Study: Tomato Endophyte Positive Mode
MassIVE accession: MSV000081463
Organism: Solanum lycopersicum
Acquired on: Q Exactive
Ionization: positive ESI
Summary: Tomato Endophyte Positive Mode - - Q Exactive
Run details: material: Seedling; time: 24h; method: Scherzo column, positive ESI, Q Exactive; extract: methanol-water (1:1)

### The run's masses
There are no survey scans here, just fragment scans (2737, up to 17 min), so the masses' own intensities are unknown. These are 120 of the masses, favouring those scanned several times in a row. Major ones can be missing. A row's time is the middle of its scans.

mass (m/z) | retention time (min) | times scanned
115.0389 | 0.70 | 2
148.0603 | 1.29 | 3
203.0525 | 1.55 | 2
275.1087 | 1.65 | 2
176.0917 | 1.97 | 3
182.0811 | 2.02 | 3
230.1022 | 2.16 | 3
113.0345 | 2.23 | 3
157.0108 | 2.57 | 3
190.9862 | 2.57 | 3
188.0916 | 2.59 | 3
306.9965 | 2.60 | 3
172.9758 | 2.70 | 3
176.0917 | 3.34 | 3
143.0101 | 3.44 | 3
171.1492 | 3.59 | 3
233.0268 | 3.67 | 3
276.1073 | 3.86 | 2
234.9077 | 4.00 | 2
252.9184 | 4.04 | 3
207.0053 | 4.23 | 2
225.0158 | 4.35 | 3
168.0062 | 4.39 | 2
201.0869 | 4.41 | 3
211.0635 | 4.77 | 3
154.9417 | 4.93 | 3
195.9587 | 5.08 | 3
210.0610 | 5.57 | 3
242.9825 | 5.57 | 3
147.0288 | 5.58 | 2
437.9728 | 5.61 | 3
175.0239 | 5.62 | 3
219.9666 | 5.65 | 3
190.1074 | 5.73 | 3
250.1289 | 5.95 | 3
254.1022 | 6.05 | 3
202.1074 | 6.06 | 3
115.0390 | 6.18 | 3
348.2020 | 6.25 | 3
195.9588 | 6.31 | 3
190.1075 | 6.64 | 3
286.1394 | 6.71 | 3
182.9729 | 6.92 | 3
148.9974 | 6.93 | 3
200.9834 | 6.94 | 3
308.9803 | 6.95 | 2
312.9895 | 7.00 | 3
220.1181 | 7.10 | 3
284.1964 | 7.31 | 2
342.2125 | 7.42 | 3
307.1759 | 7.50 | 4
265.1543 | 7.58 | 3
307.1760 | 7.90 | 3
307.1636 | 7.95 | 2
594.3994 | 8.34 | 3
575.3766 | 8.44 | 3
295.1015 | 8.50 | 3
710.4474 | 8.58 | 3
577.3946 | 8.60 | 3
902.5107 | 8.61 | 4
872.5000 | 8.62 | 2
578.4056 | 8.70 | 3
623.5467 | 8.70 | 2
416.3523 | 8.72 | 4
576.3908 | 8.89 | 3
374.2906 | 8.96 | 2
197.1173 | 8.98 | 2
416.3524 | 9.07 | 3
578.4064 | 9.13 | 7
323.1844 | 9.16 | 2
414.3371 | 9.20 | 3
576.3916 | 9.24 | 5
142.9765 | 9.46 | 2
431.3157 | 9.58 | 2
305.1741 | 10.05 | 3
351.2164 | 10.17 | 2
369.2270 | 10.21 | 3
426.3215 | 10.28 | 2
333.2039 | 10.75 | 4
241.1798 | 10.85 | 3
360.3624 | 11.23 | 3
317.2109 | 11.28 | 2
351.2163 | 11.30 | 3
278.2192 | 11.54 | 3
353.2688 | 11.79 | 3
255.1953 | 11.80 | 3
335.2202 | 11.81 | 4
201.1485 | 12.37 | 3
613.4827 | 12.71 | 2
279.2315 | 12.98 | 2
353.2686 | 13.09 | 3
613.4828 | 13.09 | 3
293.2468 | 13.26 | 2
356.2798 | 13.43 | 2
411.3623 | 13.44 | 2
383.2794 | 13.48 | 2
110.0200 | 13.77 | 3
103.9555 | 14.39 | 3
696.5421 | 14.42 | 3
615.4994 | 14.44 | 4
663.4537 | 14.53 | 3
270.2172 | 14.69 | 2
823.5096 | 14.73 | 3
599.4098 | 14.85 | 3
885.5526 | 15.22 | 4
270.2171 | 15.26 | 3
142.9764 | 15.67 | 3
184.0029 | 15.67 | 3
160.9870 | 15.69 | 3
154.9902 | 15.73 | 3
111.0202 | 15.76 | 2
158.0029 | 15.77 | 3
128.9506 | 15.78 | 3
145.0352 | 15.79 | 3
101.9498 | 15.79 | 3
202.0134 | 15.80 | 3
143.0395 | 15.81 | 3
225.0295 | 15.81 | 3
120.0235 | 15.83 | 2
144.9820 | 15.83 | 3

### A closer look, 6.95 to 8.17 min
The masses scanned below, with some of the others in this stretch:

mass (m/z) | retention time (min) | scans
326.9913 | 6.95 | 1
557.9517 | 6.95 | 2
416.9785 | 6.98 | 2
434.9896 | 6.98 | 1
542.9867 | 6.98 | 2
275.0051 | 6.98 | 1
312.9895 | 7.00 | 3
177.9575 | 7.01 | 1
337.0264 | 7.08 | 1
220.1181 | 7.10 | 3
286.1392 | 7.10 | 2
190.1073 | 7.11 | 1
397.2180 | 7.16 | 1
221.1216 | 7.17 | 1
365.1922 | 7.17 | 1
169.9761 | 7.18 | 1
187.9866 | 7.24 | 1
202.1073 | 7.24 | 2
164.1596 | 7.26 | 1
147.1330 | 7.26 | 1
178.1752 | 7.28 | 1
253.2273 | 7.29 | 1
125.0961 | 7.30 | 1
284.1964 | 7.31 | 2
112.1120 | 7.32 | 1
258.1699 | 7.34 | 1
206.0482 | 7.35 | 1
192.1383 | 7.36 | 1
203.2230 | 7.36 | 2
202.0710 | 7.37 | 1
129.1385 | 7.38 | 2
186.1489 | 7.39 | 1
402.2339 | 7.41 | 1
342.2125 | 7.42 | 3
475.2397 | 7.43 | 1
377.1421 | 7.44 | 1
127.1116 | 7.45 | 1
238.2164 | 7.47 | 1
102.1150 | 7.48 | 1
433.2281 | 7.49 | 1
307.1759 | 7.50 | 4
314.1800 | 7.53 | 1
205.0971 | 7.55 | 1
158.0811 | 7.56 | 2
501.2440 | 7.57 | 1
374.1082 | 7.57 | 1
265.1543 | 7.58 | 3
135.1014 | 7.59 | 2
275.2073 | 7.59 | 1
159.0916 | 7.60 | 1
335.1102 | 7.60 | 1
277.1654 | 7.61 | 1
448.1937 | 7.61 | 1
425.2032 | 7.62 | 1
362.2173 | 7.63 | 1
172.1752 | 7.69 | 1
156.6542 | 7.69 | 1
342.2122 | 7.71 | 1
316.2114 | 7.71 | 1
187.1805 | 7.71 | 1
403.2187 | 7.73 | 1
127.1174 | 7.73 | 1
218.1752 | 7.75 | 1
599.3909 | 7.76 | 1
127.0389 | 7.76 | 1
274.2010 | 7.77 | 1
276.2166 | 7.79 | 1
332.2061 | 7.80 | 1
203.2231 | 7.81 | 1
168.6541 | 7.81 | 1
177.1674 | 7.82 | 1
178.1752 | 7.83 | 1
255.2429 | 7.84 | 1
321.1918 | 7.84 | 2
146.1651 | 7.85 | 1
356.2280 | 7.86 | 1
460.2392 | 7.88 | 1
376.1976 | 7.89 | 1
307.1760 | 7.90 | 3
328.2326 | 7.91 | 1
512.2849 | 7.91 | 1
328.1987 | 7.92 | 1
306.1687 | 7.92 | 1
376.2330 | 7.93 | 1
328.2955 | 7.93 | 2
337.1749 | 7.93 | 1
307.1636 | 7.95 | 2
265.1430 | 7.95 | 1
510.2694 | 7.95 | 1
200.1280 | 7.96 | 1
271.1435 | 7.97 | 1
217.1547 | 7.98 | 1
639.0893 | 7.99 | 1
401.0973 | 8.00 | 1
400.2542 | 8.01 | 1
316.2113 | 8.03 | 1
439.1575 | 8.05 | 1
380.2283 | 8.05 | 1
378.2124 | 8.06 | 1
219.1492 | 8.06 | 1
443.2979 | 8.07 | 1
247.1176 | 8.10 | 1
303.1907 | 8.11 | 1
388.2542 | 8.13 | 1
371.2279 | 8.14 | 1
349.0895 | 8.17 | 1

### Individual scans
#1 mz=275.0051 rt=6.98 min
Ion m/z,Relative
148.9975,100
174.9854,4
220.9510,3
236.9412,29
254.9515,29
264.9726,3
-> Ion formula probably C4H14NaO8P2+. This ion alone may not settle the call.
Peak assignments:
- m/z 148.9975 C2H7NaO4P+

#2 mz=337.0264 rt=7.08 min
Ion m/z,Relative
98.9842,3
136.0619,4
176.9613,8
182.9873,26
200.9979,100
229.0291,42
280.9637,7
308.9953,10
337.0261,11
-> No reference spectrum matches. Ranked ion formulas (unconfirmed): C10H14N2O7PS+, score 0.18. Neutral losses: C2H4 to 308.9953.

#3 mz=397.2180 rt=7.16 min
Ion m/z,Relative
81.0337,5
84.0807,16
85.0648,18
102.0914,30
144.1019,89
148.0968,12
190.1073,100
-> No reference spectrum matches. Ranked ion formulas (unconfirmed): C16H33N2O9+, score 0.50. Assuming C16H33N2O9+: fragments: 190.1073 C8H16NO4+, 148.0968 C6H14NO3+, 144.1019 C7H14NO2+, 102.0914 C5H12NO+, 85.0648 C5H9O+, 84.0807 C5H10N+, 81.0337 C5H5O+.

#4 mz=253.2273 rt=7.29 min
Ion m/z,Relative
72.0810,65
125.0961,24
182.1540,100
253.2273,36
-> Composition C15H29N2O+; not identified further.
Peak assignments:
- m/z 72.0810 C4H10N+
- m/z 125.0961 C8H13O+
- m/z 182.1540 C11H20NO+
- m/z 253.2273 C15H29N2O+ (precursor)

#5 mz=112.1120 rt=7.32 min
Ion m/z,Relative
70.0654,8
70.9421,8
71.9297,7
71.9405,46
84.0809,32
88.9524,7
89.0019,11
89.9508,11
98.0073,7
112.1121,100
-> Ion formula probably C7H14N+. This ion alone may not settle the call.

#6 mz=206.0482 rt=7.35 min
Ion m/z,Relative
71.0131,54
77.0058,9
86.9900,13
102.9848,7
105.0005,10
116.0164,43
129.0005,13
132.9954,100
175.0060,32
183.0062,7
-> C7H12NO4S+; most likely C7H11NO4S as [M+H]+. No structure assigned.
Structure candidates for C7H11NO4S [M+H]+, most likely first:
- CNC(CSC(=O)C(C)=O)C(=O)O (in silico): 10%
- other: 90%
Peak assignments:
- m/z 71.0131 C3H3O2+
- m/z 77.0058 C2H5OS+
- m/z 86.9900 C3H3OS+
- m/z 102.9848 C3H3O2S+
- m/z 105.0005 C3H5O2S+
- m/z 116.0164 C4H6NOS+
- m/z 129.0005 C5H5O2S+
- m/z 132.9954 C4H5O3S+
- m/z 175.0060 C6H7O4S+

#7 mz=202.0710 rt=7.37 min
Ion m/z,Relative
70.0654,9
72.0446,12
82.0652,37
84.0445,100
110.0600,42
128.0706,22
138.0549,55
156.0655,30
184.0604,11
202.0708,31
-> Composition C8H12NO5+; not identified further. Likely class: Carboxylic acids and derivatives.
Peak assignments:
- m/z 70.0654 C4H8N+
- m/z 72.0446 C3H6NO+
- m/z 82.0652 C5H8N+
- m/z 84.0445 C4H6NO+
- m/z 110.0600 C6H8NO+
- m/z 128.0706 C6H10NO2+
- m/z 138.0549 C7H8NO2+
- m/z 156.0655 C7H10NO3+
- m/z 184.0604 C8H10NO4+
- m/z 202.0708 C8H12NO5+ (precursor)

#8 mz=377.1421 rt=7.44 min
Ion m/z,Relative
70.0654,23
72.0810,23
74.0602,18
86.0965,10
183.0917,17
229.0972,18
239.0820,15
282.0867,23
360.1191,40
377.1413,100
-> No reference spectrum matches. No formula scored well. By mass alone: 86.0965 C5H12N+, 74.0602 C3H8NO+, 72.0810 C4H10N+, 70.0654 C4H8N+. Commonly read as 86.0965 (leucine or isoleucine immonium), 70.0654 (proline immonium), though other structures fit.

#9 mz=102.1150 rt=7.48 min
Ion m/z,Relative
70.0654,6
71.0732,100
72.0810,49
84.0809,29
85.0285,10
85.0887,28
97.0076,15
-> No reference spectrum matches. No formula scored well. Neutral losses: NH3 to 85.0887, CH5N to 71.0732. By mass alone: 72.0810 C4H10N+.

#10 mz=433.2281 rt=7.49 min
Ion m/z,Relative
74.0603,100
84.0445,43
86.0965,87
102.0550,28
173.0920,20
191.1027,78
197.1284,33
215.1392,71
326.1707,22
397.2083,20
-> C18H33N4O8+; most likely C18H32N4O8 as [M+H]+. No structure assigned.
Peak assignments:
- m/z 74.0603 C3H8NO+
- m/z 84.0445 C4H6NO+
- m/z 86.0965 C5H12N+
- m/z 102.0550 C4H8NO2+
- m/z 173.0920 C7H13N2O3+
- m/z 191.1027 C7H15N2O4+
- m/z 197.1284 C10H17N2O2+
- m/z 215.1392 C10H19N2O3+
- m/z 326.1707 C15H24N3O5+
- m/z 397.2083 C18H29N4O6+

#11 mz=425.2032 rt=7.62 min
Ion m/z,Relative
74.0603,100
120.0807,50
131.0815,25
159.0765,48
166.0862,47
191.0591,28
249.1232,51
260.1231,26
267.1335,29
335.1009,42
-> C19H29N4O7+; most likely C19H28N4O7 as [M+H]+. No structure assigned.
Structure candidates for C19H28N4O7 [M+H]+, most likely first:
- CC(O)C(N)C(=O)NCC(=O)NC(C(=O)NC(Cc1ccccc1)C(=O)O)C(C)O (in silico): 11%
- CC(O)C(NC(=O)CN)C(=O)NC(C(=O)NC(Cc1ccccc1)C(=O)O)C(C)O (in silico): 4%
- other: 85%
Peak assignments:
- m/z 74.0603 C3H8NO+
- m/z 120.0807 C8H10N+
- m/z 131.0815 C5H11N2O2+
- m/z 159.0765 C6H11N2O3+
- m/z 166.0862 C9H12NO2+
- m/z 249.1232 C13H17N2O3+
- m/z 260.1231 C10H18N3O5+
- m/z 267.1335 C13H19N2O4+
- m/z 335.1009 C16H17NO7+•

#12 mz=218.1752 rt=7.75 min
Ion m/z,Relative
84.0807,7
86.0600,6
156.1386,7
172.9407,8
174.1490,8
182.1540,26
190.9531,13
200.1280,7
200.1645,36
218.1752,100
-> C11H24NO3+; most likely C11H23NO3 as [M+H]+. No structure assigned.
Structure candidates for C11H23NO3 [M+H]+, most likely first:
- 9-(2-hydroxyethylamino)nonanoic acid, O=C(O)CCCCCCCCNCCO: 35%
- 8-(3-hydroxypropylamino)octanoic acid, O=C(O)CCCCCCCNCCCO: 3%
- other: 62%
Peak assignments:
- m/z 84.0807 C5H10N+
- m/z 86.0600 C4H8NO+
- m/z 156.1386 C9H18NO+
- m/z 174.1490 C9H20NO2+
- m/z 182.1540 C11H20NO+
- m/z 200.1645 C11H22NO2+
- m/z 218.1752 C11H24NO3+ (precursor)

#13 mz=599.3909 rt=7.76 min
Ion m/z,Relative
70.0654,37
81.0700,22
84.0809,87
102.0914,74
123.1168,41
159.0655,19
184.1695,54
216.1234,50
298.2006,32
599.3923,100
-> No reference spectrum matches. Ranked ion formulas (unconfirmed): C31H55N2O9+, score 0.22. By mass alone: 159.0655 C7H11O4+, 123.1168 C9H15+, 102.0914 C5H12NO+, 84.0809 C5H10N+, 81.0700 C6H9+, 70.0654 C4H8N+. Commonly read as 84.0809 (lysine or pipecolate immonium), 70.0654 (proline immonium), though other structures fit.

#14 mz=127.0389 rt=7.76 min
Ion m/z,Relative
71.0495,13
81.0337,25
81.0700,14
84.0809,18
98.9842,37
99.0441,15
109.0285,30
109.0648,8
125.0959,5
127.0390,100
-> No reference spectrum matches. No formula scored well. Neutral losses: H2O to 109.0285, CO to 99.0441, CH2O2 to 81.0337. By mass alone: 109.0285 C6H5O2+, 99.0441 C5H7O2+, 81.0337 C5H5O+, 71.0495 C4H7O+.

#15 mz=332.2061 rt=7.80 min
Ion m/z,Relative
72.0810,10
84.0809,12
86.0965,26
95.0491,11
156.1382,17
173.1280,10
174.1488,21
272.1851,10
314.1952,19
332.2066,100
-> Composition C16H30NO6+; not identified further. A better scan would help confirm this.
Peak assignments:
- m/z 72.0810 C4H10N+
- m/z 84.0809 C5H10N+
- m/z 86.0965 C5H12N+
- m/z 95.0491 C6H7O+
- m/z 156.1382 C9H18NO+
- m/z 174.1488 C9H20NO2+
- m/z 272.1851 C14H26NO4+
- m/z 314.1952 C16H28NO5+
- m/z 332.2066 C16H30NO6+ (precursor)

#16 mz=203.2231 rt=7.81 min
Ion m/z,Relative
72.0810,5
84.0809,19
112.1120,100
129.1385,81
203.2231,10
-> C10H26N4, seen as [M+H]+; assigned to Spermine, NCCCNCCCCNCCCN. Likely class: Organonitrogen compounds.
Structure candidates for C10H26N4 [M+H]+, most likely first:
- Spermine, NCCCNCCCCNCCCN: 93%
- other: 7%
Peak assignments:
- m/z 72.0810 C4H10N+
- m/z 84.0809 C5H10N+
- m/z 129.1385 C7H17N2+ (piece *CCCCNCCCN)
- m/z 203.2231 C10H27N4+ (precursor)

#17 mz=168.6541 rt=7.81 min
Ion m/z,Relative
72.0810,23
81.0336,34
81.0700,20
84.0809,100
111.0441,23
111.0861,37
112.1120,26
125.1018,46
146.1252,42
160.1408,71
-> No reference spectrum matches. No formula scored well.

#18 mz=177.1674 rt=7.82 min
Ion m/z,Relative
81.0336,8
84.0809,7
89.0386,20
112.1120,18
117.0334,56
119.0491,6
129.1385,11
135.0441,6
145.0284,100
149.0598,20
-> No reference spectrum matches. No formula scored well.

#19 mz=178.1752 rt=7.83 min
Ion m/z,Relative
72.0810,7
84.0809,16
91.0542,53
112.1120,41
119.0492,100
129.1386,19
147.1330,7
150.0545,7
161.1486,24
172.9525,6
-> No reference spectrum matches. No formula scored well. Neutral losses: NH3 to 161.1486.

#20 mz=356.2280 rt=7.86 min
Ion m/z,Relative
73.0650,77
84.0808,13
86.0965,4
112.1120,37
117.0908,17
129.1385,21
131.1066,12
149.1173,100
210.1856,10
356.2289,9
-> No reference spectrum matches. Ranked ion formulas (unconfirmed): C15H34NO8+, score 0.49. By mass alone: 149.1173 C7H17O3+, 131.1066 C7H15O2+, 129.1385 C7H17N2+, 117.0908 C6H13O2+, 112.1120 C7H14N+, 84.0808 C5H10N+, 73.0650 C4H9O+.

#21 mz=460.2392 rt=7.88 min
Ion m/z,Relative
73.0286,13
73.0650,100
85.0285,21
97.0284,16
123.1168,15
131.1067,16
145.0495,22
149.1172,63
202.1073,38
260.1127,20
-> Ion formula probably C18H38NO12+.
Peak assignments:
- m/z 73.0286 C3H5O2+
- m/z 73.0650 C4H9O+
- m/z 85.0285 C4H5O2+
- m/z 97.0284 C5H5O2+
- m/z 123.1168 C9H15+
- m/z 131.1067 C7H15O2+
- m/z 145.0495 C6H9O4+
- m/z 149.1172 C7H17O3+
- m/z 202.1073 C9H16NO4+

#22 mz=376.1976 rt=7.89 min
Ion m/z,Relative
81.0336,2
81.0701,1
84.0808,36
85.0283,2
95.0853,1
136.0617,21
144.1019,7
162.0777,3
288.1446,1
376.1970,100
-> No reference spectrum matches. Ranked ion formulas (unconfirmed): C18H26N5O4+, score 0.44. By mass alone: 162.0777 C7H8N5+, 144.1019 C7H14NO2+, 136.0617 C5H6N5+, 84.0808 C5H10N+, 81.0336 C5H5O+. Commonly read as 136.0617 (protonated adenine), 84.0808 (lysine or pipecolate immonium), though other structures fit.

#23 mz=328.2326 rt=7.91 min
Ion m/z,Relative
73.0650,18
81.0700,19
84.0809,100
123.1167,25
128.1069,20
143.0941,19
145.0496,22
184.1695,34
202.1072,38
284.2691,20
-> Ion formula probably C14H34NO7+. Likely class: Organooxygen compounds. A better scan would help confirm this.
Peak assignments:
- m/z 73.0650 C4H9O+
- m/z 81.0700 C6H9+
- m/z 123.1167 C9H15+
- m/z 145.0496 C6H9O4+
- m/z 184.1695 C11H22NO+

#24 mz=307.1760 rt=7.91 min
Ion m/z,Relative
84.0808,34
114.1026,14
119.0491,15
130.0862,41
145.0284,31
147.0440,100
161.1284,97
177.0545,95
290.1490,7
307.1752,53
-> Tentatively Feruloyl agmatine, COc1cc(C=CC(=O)NCCCCNC(=N)N)ccc1O (C15H22N4O3, [M+H]+).
Structure candidates for C15H22N4O3 [M+H]+, most likely first:
- Feruloyl agmatine, COc1cc(C=CC(=O)NCCCCNC(=N)N)ccc1O: 67%
- COc1cc(C=CC(=O)NC(N)=NCCCCN)ccc1O: 6%
- other: 27%
Peak assignments:
- m/z 84.0808 C5H10N+
- m/z 114.1026 C5H12N3+
- m/z 119.0491 C8H7O+
- m/z 130.0862 C6H12NO2+
- m/z 145.0284 C9H5O2+
- m/z 147.0440 C9H7O2+
- m/z 161.1284 C7H17N2O2+
- m/z 177.0545 C10H9O3+
- m/z 290.1490 C15H20N3O3+
- m/z 307.1752 C15H23N4O3+ (precursor)

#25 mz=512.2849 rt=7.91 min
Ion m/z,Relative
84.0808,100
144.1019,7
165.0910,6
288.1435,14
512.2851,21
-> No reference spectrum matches. Ranked ion formulas (unconfirmed): C26H42NO9+, score 0.84. Assuming C26H42NO9+: peaks explained: 288.1435 C13H22NO6+, 165.0910 C10H13O2+.

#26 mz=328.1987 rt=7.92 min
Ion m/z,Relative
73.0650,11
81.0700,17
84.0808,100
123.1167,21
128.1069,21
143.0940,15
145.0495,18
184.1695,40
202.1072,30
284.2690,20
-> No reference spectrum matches. No formula scored well. By mass alone: 128.1069 C7H14NO+, 123.1167 C9H15+, 84.0808 C5H10N+, 81.0700 C6H9+, 73.0650 C4H9O+. Commonly read as 84.0808 (lysine or pipecolate immonium), though other structures fit.

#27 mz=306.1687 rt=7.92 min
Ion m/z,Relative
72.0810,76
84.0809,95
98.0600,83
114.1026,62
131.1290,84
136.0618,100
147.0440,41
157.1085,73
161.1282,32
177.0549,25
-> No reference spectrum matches. No formula scored well. By mass alone: 157.1085 C6H13N4O+, 136.0618 C5H6N5+, 131.1290 C5H15N4+, 114.1026 C5H12N3+, 98.0600 C5H8NO+, 84.0809 C5H10N+, 72.0810 C4H10N+. Commonly read as 136.0618 (protonated adenine), 84.0809 (lysine or pipecolate immonium), though other structures fit.

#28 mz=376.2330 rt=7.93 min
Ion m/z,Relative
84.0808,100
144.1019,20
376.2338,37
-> Ion formula probably C18H34NO7+.
Peak assignments:
- m/z 84.0808 C5H10N+
- m/z 144.1019 C7H14NO2+
- m/z 376.2338 C18H34NO7+ (precursor)

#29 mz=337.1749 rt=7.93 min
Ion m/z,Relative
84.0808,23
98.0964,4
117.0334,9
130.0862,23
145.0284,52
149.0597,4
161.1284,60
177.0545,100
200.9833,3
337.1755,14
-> C17H25N2O5+; most likely C17H24N2O5 as [M+H]+. No structure assigned.
Structure candidates for C17H24N2O5 [M+H]+, most likely first:
- CNC(CCCCNC(=O)C=Cc1ccc(O)c(OC)c1)C(=O)O (in silico): 9%
- CNCCCCC(NC(=O)C=Cc1ccc(O)c(OC)c1)C(=O)O (in silico): 6%
- other: 85%
Peak assignments:
- m/z 84.0808 C5H10N+
- m/z 117.0334 C8H5O+
- m/z 130.0862 C6H12NO2+
- m/z 145.0284 C9H5O2+
- m/z 161.1284 C7H17N2O2+
- m/z 177.0545 C10H9O3+
- m/z 337.1755 C17H25N2O5+ (precursor)

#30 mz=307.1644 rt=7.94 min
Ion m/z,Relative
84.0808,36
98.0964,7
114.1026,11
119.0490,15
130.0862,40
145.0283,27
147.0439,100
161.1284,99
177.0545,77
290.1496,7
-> C16H23N2O4+; most likely C16H22N2O4 as [M+H]+. No structure assigned. A better scan would help confirm this.
Peak assignments:
- m/z 84.0808 C5H10N+
- m/z 98.0964 C6H12N+
- m/z 119.0490 C8H7O+
- m/z 130.0862 C6H12NO2+
- m/z 145.0283 C9H5O2+
- m/z 147.0439 C9H7O2+
- m/z 161.1284 C7H17N2O2+
- m/z 177.0545 C10H9O3+

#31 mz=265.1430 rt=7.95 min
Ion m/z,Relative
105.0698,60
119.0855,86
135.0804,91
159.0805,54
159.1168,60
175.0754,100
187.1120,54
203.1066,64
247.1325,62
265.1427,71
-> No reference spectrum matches. No formula scored well. Neutral losses: H2O to 247.1325, C6H10O4 to 119.0855. By mass alone: 159.1168 C12H15+, 135.0804 C9H11O+, 119.0855 C9H11+, 105.0698 C8H9+.

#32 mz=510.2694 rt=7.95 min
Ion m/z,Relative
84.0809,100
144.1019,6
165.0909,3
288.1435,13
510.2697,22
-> Ion formula probably C26H40NO9+. This ion alone may not settle the call.
Peak assignments:
- m/z 84.0809 C5H10N+
- m/z 144.1019 C7H14NO2+
- m/z 288.1435 C13H22NO6+
- m/z 510.2697 C26H40NO9+ (precursor)

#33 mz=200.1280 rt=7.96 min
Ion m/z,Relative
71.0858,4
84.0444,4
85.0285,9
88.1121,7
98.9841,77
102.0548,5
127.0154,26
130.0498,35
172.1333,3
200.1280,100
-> Composition C10H18NO3+; not identified further. This ion alone may not settle the call.

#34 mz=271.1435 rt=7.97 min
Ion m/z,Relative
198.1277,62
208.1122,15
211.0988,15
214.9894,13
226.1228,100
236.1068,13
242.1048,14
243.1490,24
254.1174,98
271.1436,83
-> C16H19N2O2+; most likely C16H18N2O2 as [M+H]+. No structure assigned.
Peak assignments:
- m/z 198.1277 C14H16N+
- m/z 208.1122 C15H14N+
- m/z 211.0988 C14H13NO+•
- m/z 226.1228 C15H16NO+
- m/z 236.1068 C16H14NO+
- m/z 242.1048 C14H14N2O2+•
- m/z 243.1490 C15H19N2O+
- m/z 254.1174 C16H16NO2+
- m/z 271.1436 C16H19N2O2+ (precursor)

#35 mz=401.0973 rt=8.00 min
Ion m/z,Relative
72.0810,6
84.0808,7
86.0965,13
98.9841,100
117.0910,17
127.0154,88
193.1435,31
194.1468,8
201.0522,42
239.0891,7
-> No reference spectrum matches. No formula scored well. By mass alone: 117.0910 C6H13O2+, 86.0965 C5H12N+, 84.0808 C5H10N+, 72.0810 C4H10N+.

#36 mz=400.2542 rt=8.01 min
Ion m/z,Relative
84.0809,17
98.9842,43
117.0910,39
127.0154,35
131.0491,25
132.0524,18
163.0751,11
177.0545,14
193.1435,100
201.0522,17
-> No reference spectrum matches. No formula scored well. By mass alone: 117.0910 C6H13O2+, 84.0809 C5H10N+. Commonly read as 84.0809 (lysine or pipecolate immonium), though other structures fit.

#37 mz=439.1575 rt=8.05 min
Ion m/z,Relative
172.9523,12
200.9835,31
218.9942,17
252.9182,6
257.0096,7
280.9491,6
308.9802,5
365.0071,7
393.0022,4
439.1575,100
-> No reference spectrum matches. No formula scored well.

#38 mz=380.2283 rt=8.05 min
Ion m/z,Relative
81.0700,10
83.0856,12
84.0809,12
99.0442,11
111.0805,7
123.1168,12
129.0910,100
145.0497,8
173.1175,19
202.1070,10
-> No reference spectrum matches. Ranked ion formulas (unconfirmed): C17H34NO8+, score 0.74. Assuming C17H34NO8+: peaks explained: 202.1070 C9H16NO4+, 173.1175 C9H17O3+, 145.0497 C6H9O4+, 129.0910 C7H13O2+, 123.1168 C9H15+, 111.0805 C7H11O+, 99.0442 C5H7O2+, 83.0856 C6H11+, 81.0700 C6H9+.

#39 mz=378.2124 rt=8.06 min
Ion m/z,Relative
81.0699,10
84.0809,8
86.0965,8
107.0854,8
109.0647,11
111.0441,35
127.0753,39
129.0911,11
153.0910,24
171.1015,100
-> Ion formula probably C17H32NO8+. The call may need more than this one scan.
Peak assignments:
- m/z 81.0699 C6H9+
- m/z 107.0854 C8H11+
- m/z 109.0647 C7H9O+
- m/z 111.0441 C6H7O2+
- m/z 127.0753 C7H11O2+
- m/z 129.0911 C7H13O2+
- m/z 153.0910 C9H13O2+
- m/z 171.1015 C9H15O3+

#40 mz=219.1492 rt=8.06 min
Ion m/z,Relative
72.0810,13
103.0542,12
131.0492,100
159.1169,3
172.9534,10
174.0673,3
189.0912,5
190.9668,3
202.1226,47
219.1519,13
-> Tentatively Cinnamoyl putrescin, NCCCCNC(=O)C=Cc1ccccc1 (C13H18N2O, [M+H]+). Likely class: Cinnamic acids and derivatives.
Structure candidates for C13H18N2O [M+H]+, most likely first:
- Cinnamoyl putrescin, NCCCCNC(=O)C=Cc1ccccc1: 66%
- other: 34%
Peak assignments:
- m/z 72.0810 C4H10N+
- m/z 103.0542 C8H7+
- m/z 131.0492 C9H7O+
- m/z 202.1226 C13H16NO+

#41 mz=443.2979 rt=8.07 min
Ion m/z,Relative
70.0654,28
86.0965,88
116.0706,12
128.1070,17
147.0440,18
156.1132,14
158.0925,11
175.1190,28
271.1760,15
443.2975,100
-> C20H39N6O5+; most likely C20H38N6O5 as [M+H]+. No structure assigned.
Peak assignments:
- m/z 70.0654 C4H8N+
- m/z 86.0965 C5H12N+
- m/z 116.0706 C5H10NO2+
- m/z 128.1070 C7H14NO+
- m/z 147.0440 C9H7O2+
- m/z 156.1132 C7H14N3O+
- m/z 158.0925 C6H12N3O2+
- m/z 175.1190 C6H15N4O2+
- m/z 271.1760 C12H23N4O3+
- m/z 443.2975 C20H39N6O5+ (precursor)

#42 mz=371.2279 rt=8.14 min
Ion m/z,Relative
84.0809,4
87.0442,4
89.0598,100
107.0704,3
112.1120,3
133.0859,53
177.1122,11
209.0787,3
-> C16H34O9, seen as [M+H]+; assigned to Octaethylene glycol, OCCOCCOCCOCCOCCOCCOCCOCCO. Likely class: Organooxygen compounds.
Structure candidates for C16H34O9 [M+H]+, most likely first:
- Octaethylene glycol, OCCOCCOCCOCCOCCOCCOCCOCCO: 91%
- other: 9%
Peak assignments:
- m/z 87.0442 C4H7O2+
- m/z 89.0598 C4H9O2+ (piece *CCOCCO)
- m/z 133.0859 C6H13O3+ (piece *CCOCCOCCO)
- m/z 177.1122 C8H17O4+ (piece *CCOCCOCCOCCO)

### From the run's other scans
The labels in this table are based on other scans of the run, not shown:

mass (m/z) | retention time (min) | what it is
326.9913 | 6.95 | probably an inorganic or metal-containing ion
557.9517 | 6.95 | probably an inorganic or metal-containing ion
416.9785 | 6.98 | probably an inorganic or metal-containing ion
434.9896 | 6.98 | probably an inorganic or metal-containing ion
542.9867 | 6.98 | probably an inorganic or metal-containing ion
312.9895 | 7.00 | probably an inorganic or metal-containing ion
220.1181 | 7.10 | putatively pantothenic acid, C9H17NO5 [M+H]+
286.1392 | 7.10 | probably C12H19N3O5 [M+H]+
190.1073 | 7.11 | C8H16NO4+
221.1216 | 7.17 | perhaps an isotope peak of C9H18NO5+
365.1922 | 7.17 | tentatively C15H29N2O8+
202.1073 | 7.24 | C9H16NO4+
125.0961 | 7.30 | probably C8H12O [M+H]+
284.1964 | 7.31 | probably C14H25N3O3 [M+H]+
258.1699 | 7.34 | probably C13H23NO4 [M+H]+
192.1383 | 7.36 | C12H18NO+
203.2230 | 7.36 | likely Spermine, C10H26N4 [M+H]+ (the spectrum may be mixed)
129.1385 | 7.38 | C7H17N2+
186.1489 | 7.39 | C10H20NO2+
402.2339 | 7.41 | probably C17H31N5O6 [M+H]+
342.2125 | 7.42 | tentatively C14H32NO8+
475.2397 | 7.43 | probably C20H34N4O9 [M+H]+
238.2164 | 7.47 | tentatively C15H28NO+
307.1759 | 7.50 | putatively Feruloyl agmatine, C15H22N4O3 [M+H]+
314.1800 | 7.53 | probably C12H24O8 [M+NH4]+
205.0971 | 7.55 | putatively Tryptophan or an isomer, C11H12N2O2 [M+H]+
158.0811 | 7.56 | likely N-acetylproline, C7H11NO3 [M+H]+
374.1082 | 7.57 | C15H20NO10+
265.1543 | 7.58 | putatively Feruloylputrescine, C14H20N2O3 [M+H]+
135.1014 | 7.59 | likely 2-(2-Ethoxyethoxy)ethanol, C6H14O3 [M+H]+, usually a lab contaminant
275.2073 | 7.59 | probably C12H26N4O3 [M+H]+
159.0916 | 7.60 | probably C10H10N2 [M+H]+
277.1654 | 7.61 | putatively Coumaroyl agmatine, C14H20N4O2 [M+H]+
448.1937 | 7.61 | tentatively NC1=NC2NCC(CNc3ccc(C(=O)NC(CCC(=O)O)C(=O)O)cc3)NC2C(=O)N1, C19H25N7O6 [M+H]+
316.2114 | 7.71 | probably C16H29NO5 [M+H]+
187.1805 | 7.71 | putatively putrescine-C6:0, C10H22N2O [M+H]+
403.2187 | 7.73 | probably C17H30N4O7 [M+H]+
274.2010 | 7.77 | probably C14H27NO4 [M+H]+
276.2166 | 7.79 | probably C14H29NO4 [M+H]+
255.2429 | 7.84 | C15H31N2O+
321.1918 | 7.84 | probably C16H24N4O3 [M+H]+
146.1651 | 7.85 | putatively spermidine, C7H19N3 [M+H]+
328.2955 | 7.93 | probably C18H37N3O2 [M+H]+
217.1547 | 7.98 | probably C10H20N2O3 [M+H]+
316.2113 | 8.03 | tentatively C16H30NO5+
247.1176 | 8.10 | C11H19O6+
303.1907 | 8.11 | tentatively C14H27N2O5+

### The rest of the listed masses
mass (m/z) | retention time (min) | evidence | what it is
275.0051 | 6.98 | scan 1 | tentatively C4H14NaO8P2+
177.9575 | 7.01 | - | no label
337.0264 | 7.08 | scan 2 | no label
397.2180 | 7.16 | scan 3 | no label
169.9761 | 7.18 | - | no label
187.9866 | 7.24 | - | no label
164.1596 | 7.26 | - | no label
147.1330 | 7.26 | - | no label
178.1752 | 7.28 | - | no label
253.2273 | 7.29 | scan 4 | C15H29N2O+
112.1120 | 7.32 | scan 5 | tentatively C7H14N+
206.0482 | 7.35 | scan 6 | probably C7H11NO4S [M+H]+
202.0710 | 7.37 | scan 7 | C8H12NO5+
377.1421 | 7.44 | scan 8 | no label
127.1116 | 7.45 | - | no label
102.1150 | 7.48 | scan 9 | no label
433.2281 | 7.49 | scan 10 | probably C18H32N4O8 [M+H]+
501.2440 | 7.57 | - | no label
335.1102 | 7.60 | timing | probably [M+K]+ of the molecule that gives 314.1800 (C12H24O8)
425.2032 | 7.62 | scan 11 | probably C19H28N4O7 [M+H]+
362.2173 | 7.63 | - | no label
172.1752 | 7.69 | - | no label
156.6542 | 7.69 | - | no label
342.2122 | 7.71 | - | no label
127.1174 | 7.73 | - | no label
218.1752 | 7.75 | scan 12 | probably C11H23NO3 [M+H]+
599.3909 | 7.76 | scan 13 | no label
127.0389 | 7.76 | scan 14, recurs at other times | no label (perhaps background, or a peak's tail)
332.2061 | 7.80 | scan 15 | probably C16H30NO6+
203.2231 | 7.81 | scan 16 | Spermine, C10H26N4 [M+H]+
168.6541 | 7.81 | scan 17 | no label
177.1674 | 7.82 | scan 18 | no label
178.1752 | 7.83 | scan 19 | no label
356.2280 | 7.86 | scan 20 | no label
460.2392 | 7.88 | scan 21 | tentatively C18H38NO12+
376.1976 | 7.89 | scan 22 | no label
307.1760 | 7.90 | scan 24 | tentatively Feruloyl agmatine, C15H22N4O3 [M+H]+
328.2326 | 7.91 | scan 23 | tentatively C14H34NO7+
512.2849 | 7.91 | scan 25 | no label
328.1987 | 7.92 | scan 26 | no label
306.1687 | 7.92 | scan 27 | no label
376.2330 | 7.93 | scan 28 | tentatively C18H34NO7+
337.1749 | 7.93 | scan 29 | probably C17H24N2O5 [M+H]+
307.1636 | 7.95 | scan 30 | probably C16H22N2O4 [M+H]+
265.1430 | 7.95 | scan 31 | no label
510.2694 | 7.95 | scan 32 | tentatively C26H40NO9+
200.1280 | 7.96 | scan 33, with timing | probably [M+H-NH3]+ of the molecule that gives 217.1547 (C10H20N2O3)
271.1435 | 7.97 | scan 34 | probably C16H18N2O2 [M+H]+
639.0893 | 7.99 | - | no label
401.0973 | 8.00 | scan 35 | no label
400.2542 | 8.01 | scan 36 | no label
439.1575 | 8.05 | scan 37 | no label
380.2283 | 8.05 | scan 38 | no label
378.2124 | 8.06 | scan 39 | tentatively C17H32NO8+
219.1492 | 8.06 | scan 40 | tentatively Cinnamoyl putrescin, C13H18N2O [M+H]+
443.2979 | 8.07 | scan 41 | probably C20H38N6O5 [M+H]+
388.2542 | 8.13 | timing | probably [M+NH4]+ of the molecule that gives 371.2279 (Octaethylene glycol), usually a lab contaminant
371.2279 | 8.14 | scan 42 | Octaethylene glycol, C16H34O9 [M+H]+, usually a lab contaminant
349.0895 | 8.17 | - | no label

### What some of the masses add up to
- At 7.53 min, 2 masses probably come from one molecule, C12H24O8: 314.1800 [M+NH4]+ and 335.1102 [M+K]+.
- At 7.98 min, 2 masses probably come from one molecule, C10H20N2O3: 217.1547 [M+H]+ and 200.1280 [M+H-NH3]+.
- At 8.14 min, 2 masses probably come from one molecule, Octaethylene glycol (C16H34O9), usually a lab contaminant: 371.2279 [M+H]+ and 388.2542 [M+NH4]+.